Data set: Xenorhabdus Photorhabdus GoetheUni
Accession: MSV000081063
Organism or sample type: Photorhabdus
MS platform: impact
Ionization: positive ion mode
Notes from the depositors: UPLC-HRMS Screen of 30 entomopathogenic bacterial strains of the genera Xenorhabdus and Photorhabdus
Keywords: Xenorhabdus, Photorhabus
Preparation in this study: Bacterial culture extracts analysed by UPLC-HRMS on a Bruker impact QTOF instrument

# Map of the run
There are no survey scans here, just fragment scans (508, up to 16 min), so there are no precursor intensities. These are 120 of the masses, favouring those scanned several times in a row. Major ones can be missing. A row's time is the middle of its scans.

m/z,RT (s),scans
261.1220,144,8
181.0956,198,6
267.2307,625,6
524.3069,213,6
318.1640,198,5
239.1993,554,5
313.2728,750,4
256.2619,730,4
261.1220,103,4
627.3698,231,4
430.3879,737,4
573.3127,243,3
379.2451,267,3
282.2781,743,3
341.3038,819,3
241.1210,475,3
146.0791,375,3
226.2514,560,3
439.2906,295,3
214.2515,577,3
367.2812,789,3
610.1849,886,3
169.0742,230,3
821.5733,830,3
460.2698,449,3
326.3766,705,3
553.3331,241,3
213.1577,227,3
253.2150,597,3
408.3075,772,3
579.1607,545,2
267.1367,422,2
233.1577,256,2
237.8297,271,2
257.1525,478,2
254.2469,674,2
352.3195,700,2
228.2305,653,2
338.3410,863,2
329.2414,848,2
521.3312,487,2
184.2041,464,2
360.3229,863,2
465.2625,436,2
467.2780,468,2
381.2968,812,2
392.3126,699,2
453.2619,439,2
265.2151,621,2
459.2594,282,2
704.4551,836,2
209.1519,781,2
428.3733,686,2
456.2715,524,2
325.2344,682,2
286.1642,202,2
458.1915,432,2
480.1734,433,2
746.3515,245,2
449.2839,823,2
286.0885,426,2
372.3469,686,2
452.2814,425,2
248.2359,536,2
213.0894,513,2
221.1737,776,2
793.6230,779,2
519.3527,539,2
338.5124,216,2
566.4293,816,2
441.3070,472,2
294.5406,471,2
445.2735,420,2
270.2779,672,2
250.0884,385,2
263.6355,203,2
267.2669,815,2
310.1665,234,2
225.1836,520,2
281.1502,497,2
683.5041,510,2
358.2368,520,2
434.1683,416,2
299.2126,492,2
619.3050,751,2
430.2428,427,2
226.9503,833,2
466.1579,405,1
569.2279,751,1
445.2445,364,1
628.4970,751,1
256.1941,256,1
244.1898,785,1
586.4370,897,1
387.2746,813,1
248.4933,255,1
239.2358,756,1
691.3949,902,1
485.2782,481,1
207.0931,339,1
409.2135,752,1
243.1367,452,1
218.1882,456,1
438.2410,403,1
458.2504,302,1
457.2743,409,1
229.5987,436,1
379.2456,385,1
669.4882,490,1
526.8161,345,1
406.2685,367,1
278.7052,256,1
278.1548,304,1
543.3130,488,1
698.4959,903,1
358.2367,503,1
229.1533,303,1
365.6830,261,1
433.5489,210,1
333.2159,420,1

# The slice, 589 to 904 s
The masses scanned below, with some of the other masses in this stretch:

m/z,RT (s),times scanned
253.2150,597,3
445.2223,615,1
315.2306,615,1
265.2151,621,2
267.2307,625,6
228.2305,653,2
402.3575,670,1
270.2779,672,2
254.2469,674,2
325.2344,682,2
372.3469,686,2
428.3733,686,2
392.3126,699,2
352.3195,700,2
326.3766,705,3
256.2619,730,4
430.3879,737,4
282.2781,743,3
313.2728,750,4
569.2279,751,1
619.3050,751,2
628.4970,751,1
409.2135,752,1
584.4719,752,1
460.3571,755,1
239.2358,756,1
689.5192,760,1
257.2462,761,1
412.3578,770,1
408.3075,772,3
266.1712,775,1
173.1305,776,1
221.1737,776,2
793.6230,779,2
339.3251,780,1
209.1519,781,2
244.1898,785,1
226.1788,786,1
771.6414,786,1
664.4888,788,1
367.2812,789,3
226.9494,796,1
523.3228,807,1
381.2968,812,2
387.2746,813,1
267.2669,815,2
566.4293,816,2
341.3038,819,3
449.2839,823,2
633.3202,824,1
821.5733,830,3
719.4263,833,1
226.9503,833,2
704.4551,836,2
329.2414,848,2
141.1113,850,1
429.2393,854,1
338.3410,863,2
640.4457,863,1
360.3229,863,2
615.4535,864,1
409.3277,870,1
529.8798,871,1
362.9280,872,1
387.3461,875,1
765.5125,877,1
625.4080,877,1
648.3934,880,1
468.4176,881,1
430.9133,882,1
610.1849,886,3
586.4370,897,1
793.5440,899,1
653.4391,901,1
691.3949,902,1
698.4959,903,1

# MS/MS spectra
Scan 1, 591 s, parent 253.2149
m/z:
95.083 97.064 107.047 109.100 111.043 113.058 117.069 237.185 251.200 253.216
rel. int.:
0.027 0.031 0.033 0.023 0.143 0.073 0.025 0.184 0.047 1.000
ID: Likely formula C16H28O2 ([M+H]+, ion C16H29O2+).
Assigned peaks: 95.083 C7H11+ | 97.064 C6H9O+ | 107.047 C7H7O+ | 109.100 C8H13+ | 111.043 C6H7O2+ | 113.058 C6H9O2+ | 117.069 C9H9+ | 237.185 C15H25O2+ (loss of CH4) | 253.216 C16H29O2+ (precursor)

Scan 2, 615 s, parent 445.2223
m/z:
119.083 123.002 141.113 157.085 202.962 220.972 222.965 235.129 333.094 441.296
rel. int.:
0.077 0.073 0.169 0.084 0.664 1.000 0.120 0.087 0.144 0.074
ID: Tentative composition C20H38NaO7S+.

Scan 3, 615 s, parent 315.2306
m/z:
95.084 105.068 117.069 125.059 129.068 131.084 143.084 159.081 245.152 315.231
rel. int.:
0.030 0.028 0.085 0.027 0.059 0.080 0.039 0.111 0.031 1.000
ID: Likely formula C21H30O2 ([M+H]+, ion C21H31O2+).
Assigned peaks: 95.084 C7H11+ | 105.068 C8H9+ | 117.069 C9H9+ | 125.059 C7H9O2+ | 129.068 C10H9+ | 131.084 C10H11+ | 143.084 C11H11+ | 159.081 C11H11O+ | 245.152 C16H21O2+ (loss of C5H10) | 315.231 C21H31O2+ (precursor)

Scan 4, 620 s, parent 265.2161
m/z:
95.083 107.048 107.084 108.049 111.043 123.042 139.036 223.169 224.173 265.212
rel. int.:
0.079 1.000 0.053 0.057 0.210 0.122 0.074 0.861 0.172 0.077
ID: Ion formula C17H29O2+; adduct and structure open.
Assigned peaks: 107.048 C7H7O+ | 107.084 C8H11+ | 111.043 C6H7O2+ | 123.042 C7H7O2+ | 223.169 C14H23O2+ (loss of C3H6) | 265.212 C17H29O2+ (precursor)

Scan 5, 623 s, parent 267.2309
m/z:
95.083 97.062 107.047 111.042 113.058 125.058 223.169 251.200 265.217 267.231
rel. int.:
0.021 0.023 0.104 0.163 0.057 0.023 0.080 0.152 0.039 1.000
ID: Likely formula C17H30O2 ([M+H]+, ion C17H31O2+).
Assigned peaks: 95.083 C7H11+ | 97.062 C6H9O+ | 107.047 C7H7O+ | 111.042 C6H7O2+ | 113.058 C6H9O2+ | 125.058 C7H9O2+ | 223.169 C14H23O2+ (loss of C3H8) | 251.200 C16H27O2+ (loss of CH4) | 267.231 C17H31O2+ (precursor)

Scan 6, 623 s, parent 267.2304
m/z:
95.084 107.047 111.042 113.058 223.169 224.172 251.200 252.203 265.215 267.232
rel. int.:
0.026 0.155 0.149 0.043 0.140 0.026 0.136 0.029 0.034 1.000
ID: Likely formula C17H30O2 ([M+H]+, ion C17H31O2+).
Assigned peaks: 95.084 C7H11+ | 107.047 C7H7O+ | 111.042 C6H7O2+ | 113.058 C6H9O2+ | 223.169 C14H23O2+ (loss of C3H8) | 251.200 C16H27O2+ (loss of CH4) | 267.232 C17H31O2+ (precursor)

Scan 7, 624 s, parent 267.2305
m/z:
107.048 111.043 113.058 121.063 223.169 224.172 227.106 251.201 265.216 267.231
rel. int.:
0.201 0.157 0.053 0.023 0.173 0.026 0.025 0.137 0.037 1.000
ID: Likely formula C17H30O2 ([M+H]+, ion C17H31O2+).
Assigned peaks: 107.048 C7H7O+ | 111.043 C6H7O2+ | 113.058 C6H9O2+ | 121.063 C8H9O+ | 223.169 C14H23O2+ (loss of C3H8) | 251.201 C16H27O2+ (loss of CH4) | 267.231 C17H31O2+ (precursor)

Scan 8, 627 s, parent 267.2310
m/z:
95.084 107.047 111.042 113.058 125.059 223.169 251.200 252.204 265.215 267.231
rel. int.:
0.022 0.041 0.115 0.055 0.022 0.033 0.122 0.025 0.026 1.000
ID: Likely formula C17H30O2 ([M+H]+, ion C17H31O2+).
Assigned peaks: 95.084 C7H11+ | 107.047 C7H7O+ | 111.042 C6H7O2+ | 113.058 C6H9O2+ | 125.059 C7H9O2+ | 223.169 C14H23O2+ (loss of C3H8) | 251.200 C16H27O2+ (loss of CH4) | 267.231 C17H31O2+ (precursor)

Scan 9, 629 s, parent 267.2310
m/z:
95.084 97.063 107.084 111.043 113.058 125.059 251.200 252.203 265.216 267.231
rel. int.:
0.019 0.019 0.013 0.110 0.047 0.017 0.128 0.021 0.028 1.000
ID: Likely formula C17H30O2 ([M+H]+, ion C17H31O2+).
Assigned peaks: 95.084 C7H11+ | 97.063 C6H9O+ | 107.084 C8H11+ | 111.043 C6H7O2+ | 113.058 C6H9O2+ | 125.059 C7H9O2+ | 251.200 C16H27O2+ (loss of CH4) | 267.231 C17H31O2+ (precursor)

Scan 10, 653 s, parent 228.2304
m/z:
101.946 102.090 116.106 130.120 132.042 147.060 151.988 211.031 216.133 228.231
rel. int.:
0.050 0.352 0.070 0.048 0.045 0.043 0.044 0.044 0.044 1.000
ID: Tentative composition C14H30NO+.
Assigned peaks: 102.090 C5H12NO+ | 116.106 C6H14NO+ | 130.120 C7H16NO+ (loss of C7H14) | 228.231 C14H30NO+ (precursor)
Structure candidates for C14H29NO [M+H]+, most likely first: Tetradecanamide, CCCCCCCCCCCCCC(N)=O, p=9% | CC(=O)NCCCCCCCCCC(C)C (in silico), p=4% | something else, p=87%

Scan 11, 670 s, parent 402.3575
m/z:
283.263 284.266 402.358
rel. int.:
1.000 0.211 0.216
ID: [M]+ of C23H48NO4; probably 2-hexadecanoyloxyethyl-bis(2-hydroxyethyl)-methylazanium, CCCCCCCCCCCCCCCC(=O)OCC[N+](C)(CCO)CCO or a near isomer.
Assigned peaks: 283.263 C18H35O2+ | 402.358 C23H48NO4+ (precursor)

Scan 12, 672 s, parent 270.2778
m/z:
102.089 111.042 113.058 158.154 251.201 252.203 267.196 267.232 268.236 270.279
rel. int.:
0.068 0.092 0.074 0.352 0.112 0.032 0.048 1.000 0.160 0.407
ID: Tentative composition C17H36NO+. Some main peaks are unassigned, so the spectrum may be mixed.

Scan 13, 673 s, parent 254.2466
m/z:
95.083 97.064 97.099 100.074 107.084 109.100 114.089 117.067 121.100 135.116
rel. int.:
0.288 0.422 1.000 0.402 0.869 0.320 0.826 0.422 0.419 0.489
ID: A weak lead: FA 16:1 amide, C16H31NO, [M+H]+.
Assigned peaks: 95.083 C7H11+ | 97.064 C6H9O+ | 97.099 C7H13+ | 100.074 C5H10NO+ | 107.084 C8H11+ | 109.100 C8H13+ | 114.089 C6H12NO+ | 121.100 C9H13+ | 135.116 C10H15+

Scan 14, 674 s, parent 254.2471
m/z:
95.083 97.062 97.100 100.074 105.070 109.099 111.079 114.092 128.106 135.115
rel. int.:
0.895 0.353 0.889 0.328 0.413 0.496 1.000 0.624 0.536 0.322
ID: Ion formula C16H32NO+; adduct and structure open.
Assigned peaks: 95.083 C7H11+ | 97.062 C6H9O+ | 97.100 C7H13+ | 100.074 C5H10NO+ | 105.070 C8H9+ | 109.099 C8H13+ | 111.079 C7H11O+ | 114.092 C6H12NO+ | 128.106 C7H14NO+ | 135.115 C10H15+

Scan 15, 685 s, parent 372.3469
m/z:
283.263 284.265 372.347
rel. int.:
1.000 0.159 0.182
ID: Tentatively 2-hexadecanoyloxyethyl-(2-hydroxyethyl)-dimethylazanium, CCCCCCCCCCCCCCCC(=O)OCC[N+](C)(C)CCO or a related isomer (C22H46NO3, [M]+).
Assigned peaks: 283.263 C18H35O2+ (loss of C4H11NO) | 372.347 C22H46NO3+ (precursor)

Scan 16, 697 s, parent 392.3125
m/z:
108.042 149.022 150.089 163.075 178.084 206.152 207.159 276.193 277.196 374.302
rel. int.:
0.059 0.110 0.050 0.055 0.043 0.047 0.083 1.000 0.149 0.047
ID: Tentative composition C24H42NO3+.
Assigned peaks: 108.042 C6H6NO+ | 149.022 C8H5O3+ | 150.089 C9H12NO+ | 163.075 C10H11O2+ | 178.084 C10H12NO2+ | 206.152 C13H20NO+ | 276.193 C17H26NO2+ | 374.302 C24H40NO2+ (loss of H2O)

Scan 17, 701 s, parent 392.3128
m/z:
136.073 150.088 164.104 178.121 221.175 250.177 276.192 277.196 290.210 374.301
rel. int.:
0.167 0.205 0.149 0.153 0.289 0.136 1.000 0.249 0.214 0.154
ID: Tentative composition C24H42NO3+.
Assigned peaks: 136.073 C8H10NO+ | 150.088 C9H12NO+ | 164.104 C10H14NO+ | 178.121 C11H16NO+ | 250.177 C15H24NO2+ | 276.192 C17H26NO2+ | 290.210 C18H28NO2+ | 374.301 C24H40NO2+ (loss of H2O)

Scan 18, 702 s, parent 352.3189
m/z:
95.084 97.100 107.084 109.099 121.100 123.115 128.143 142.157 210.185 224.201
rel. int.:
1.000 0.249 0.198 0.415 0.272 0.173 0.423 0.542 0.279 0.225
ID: Tentative composition C22H42NO2+. This scan alone may not settle the call.
Assigned peaks: 95.084 C7H11+ | 97.100 C7H13+ | 107.084 C8H11+ | 109.099 C8H13+ | 121.100 C9H13+ | 123.115 C9H15+ | 128.143 C8H18N+ | 142.157 C9H20N+ | 210.185 C13H24NO+ | 224.201 C14H26NO+

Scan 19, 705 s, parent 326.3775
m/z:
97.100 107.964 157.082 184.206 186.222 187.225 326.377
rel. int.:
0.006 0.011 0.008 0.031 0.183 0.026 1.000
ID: [M]+ of C22H48N: Didecyl-dimethylammonium, CCCCCCCCCC[N+](C)(C)CCCCCCCCCC, or an isomer much like it.
Assigned peaks: 186.222 C12H28N+ | 326.377 C22H48N+ (precursor)

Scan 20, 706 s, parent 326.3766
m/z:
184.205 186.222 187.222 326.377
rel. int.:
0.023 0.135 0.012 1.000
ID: [M]+ of C22H48N: Didecyl-dimethylammonium, CCCCCCCCCC[N+](C)(C)CCCCCCCCCC, or an isomer much like it.
Assigned peaks: 184.205 C12H26N+ | 186.222 C12H28N+ | 326.377 C22H48N+ (precursor)

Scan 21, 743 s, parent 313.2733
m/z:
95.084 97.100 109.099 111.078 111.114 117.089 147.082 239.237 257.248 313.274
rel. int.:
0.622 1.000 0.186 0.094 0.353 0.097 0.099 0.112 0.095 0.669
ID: Ion formula C19H37O3+; adduct and structure open.
Assigned peaks: 95.084 C7H11+ | 97.100 C7H13+ | 109.099 C8H13+ | 111.078 C7H11O+ | 111.114 C8H15+ | 117.089 C6H13O2+ | 239.237 C16H31O+ (loss of C3H6O2) | 257.248 C16H33O2+ (loss of C3H4O) | 313.274 C19H37O3+ (precursor)

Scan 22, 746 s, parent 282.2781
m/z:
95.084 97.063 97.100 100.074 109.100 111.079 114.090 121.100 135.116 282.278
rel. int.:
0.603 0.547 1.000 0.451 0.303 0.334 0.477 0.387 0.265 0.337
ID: [M+H]+ of C18H35NO. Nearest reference: FA 18:1 amide; the fit is partial.
Assigned peaks: 95.084 C7H11+ | 97.063 C6H9O+ | 97.100 C7H13+ | 100.074 C5H10NO+ | 109.100 C8H13+ | 111.079 C7H11O+ | 114.090 C6H12NO+ | 121.100 C9H13+ | 135.116 C10H15+ | 282.278 C18H36NO+ (precursor)

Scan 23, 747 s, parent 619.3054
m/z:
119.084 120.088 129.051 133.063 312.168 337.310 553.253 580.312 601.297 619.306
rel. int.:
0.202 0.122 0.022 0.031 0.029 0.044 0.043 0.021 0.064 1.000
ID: Ion C35H41F2N4O4+; neutral C35H40F2N4O4, RDBE 17; structure open.
Assigned peaks: 129.051 C7H7F2+ | 601.297 C35H39F2N4O3+ (loss of H2O) | 619.306 C35H41F2N4O4+ (precursor)

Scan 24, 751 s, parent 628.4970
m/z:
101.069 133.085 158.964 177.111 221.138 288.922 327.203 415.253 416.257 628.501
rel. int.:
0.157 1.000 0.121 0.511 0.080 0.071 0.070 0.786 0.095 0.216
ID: Likely formula C32H66O10 ([M+NH4]+, ion C32H70NO10+). Class: Organooxygen compounds.
Assigned peaks: 133.085 C6H13O3+ | 177.111 C8H17O4+ | 221.138 C10H21O5+ | 415.253 C18H39O10+
Structure candidates for C32H66O10 [M+NH4]+, most likely first: CCCCCCCCCCCCCCOCCOCCOCCOCCOCCOCCOCCOCCOCCO, p=51% | something else, p=49%

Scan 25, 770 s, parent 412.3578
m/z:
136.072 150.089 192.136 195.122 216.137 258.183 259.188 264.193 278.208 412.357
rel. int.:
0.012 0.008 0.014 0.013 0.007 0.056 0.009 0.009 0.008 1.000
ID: Formula candidates: C28H46NO+ 0.42; C25H50NOS+ 0.25.

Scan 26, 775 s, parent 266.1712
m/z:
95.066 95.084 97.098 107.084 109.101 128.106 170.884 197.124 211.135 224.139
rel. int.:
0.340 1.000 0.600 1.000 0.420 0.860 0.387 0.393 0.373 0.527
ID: Formula candidates: C15H24NO3+ 0.21. Low-mass fragments fit 109.101 C8H13+.

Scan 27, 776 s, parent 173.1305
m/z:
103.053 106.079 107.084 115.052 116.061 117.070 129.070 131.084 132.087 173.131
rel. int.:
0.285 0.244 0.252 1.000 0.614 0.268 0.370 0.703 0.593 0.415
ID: Tentative composition C13H17+.
Assigned peaks: 103.053 C8H7+ (loss of C5H10) | 107.084 C8H11+ (loss of C5H6) | 115.052 C9H7+ (loss of C4H10) | 117.070 C9H9+ (loss of C4H8) | 129.070 C10H9+ (loss of C3H8) | 131.084 C10H11+ (loss of C3H6) | 173.131 C13H17+ (precursor)

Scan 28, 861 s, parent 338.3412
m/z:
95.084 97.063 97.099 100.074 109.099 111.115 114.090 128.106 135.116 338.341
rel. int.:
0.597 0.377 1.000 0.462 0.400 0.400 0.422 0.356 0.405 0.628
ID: [M+H]+ of C22H43NO. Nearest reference: FA 22:1 amide; the fit is partial.
Assigned peaks: 95.084 C7H11+ | 97.063 C6H9O+ | 97.099 C7H13+ | 100.074 C5H10NO+ | 109.099 C8H13+ | 111.115 C8H15+ | 114.090 C6H12NO+ | 128.106 C7H14NO+ | 135.116 C10H15+ | 338.341 C22H44NO+ (precursor)

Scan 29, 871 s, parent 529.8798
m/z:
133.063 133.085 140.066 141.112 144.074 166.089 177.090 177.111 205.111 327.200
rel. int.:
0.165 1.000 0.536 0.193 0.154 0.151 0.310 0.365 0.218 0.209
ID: Low-mass fragments fit 144.074 C5H10N3O2+.

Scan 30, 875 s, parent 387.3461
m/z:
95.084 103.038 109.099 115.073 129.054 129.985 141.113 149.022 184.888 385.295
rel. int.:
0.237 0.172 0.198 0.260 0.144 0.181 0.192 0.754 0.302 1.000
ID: Ion formula C23H47O4+; adduct and structure open. This scan alone may not settle the call. Some main peaks are unassigned, so the spectrum may be mixed.

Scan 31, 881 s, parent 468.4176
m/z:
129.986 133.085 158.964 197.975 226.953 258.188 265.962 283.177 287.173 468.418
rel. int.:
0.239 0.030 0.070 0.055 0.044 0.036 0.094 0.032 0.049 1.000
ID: Unknown.

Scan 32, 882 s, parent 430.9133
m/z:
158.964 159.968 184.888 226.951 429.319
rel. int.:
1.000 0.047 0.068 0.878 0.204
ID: Reads as salt cluster ion.

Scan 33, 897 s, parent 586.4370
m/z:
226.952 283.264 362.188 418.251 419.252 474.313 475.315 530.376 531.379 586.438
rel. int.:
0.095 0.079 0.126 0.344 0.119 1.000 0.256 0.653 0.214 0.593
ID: Likely formula C36H60NO3P ([M+H]+, ion C36H61NO3P+).
Assigned peaks: 362.188 C20H29NO3P+ | 418.251 C24H37NO3P+ | 474.313 C28H45NO3P+ | 530.376 C32H53NO3P+ (loss of C4H8) | 586.438 C36H61NO3P+ (precursor)
Structure candidates for C36H60NO3P [M+H]+, most likely first: CCCCN(CCCC)P(=O)(Oc1ccc(C(C)(C)C)cc1C(C)(C)C)Oc1ccc(C(C)(C)C)cc1C(C)(C)C (in silico), p=11% | CC(C)(C)c1cc(C(C)(C)C)c(OP(N)(=O)Oc2c(C(C)(C)C)cc(C(C)(C)C)cc2C(C)(C)C)c(C(C)(C)C)c1 (in silico), p=3% | something else, p=86%

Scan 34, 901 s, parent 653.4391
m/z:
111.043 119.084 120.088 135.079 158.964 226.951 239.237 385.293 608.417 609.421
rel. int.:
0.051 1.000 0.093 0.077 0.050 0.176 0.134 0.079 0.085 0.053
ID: Tentative composition C40H61O7+. This ion alone may not settle the call.
Assigned peaks: 111.043 C6H7O2+ | 119.084 C9H11+ | 135.079 C9H11O+ | 239.237 C16H31O+ | 385.293 C22H41O5+

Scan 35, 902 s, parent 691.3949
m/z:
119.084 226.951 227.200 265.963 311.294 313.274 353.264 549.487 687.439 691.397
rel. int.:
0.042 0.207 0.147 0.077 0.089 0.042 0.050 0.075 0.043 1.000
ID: Tentative composition C40H60KO7+. This ion alone may not settle the call.

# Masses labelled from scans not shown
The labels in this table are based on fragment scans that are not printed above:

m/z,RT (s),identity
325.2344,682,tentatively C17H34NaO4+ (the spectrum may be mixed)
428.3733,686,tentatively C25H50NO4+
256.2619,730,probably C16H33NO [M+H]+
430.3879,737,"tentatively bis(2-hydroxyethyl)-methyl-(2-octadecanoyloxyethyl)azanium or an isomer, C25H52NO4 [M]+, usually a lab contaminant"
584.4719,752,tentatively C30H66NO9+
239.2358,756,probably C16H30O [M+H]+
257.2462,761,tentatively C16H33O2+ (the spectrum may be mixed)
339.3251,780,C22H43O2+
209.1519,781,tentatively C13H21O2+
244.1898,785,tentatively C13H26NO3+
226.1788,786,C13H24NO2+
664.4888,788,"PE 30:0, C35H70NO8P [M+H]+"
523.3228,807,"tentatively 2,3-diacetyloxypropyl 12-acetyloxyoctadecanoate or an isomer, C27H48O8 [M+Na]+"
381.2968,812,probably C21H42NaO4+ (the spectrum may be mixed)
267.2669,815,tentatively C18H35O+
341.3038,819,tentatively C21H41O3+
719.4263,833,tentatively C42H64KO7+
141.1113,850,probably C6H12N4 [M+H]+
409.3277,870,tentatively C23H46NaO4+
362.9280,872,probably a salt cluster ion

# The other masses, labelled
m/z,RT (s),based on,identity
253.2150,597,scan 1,probably C16H28O2 [M+H]+
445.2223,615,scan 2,tentatively C20H38NaO7S+
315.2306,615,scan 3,probably C21H30O2 [M+H]+
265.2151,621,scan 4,C17H29O2+
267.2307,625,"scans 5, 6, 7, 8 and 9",probably C17H30O2 [M+H]+
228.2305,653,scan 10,tentatively C14H30NO+
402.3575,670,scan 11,"likely 2-hexadecanoyloxyethyl-bis(2-hydroxyethyl)-methylazanium or an isomer, C23H48NO4 [M]+, usually a lab contaminant"
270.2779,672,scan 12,tentatively C17H36NO+ (the spectrum may be mixed)
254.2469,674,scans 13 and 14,"tentatively FA 16:1 amide, C16H31NO [M+H]+"
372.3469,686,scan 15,"tentatively 2-hexadecanoyloxyethyl-(2-hydroxyethyl)-dimethylazanium or an isomer, C22H46NO3 [M]+"
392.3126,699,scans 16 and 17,tentatively C24H42NO3+
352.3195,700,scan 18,tentatively C22H42NO2+
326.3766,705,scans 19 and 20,"Didecyl-dimethylammonium or an isomer, C22H48N [M]+, usually a lab contaminant"
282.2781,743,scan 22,"tentatively FA 18:1 amide or an isomer, C18H35NO [M+H]+, usually a lab contaminant"
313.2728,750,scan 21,C19H37O3+
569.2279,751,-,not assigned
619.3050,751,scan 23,C35H41F2N4O4+
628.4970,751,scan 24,probably C32H66O10 [M+NH4]+
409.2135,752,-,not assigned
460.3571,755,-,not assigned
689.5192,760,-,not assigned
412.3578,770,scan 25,not assigned
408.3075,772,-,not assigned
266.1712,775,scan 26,not assigned
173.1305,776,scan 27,tentatively C13H17+
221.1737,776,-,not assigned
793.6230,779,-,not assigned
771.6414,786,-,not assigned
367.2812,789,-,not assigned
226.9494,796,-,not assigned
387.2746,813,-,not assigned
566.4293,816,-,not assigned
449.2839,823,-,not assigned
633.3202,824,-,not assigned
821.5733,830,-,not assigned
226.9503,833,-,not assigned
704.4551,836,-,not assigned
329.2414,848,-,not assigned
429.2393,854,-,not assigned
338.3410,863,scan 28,"tentatively FA 22:1 amide or an isomer, C22H43NO [M+H]+, usually a lab contaminant"
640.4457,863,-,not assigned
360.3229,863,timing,"probably [M+Na]+ of the molecule that gives 338.3410 (tentatively FA 22:1 amide or an isomer), usually a lab contaminant"
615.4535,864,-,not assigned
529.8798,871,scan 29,not assigned
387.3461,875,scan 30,probably C23H47O4+ (the spectrum may be mixed)
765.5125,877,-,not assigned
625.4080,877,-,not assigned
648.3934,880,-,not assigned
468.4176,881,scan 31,not assigned
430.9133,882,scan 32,probably a salt cluster ion
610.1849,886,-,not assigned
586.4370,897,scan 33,probably C36H60NO3P [M+H]+
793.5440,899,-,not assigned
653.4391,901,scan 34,tentatively C40H61O7+
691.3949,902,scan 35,tentatively C40H60KO7+
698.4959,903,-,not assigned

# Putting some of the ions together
- At 863 s, 2 masses probably come from one molecule, tentatively FA 22:1 amide or an isomer (C22H43NO), usually a lab contaminant: 338.3410 [M+H]+ and 360.3229 [M+Na]+.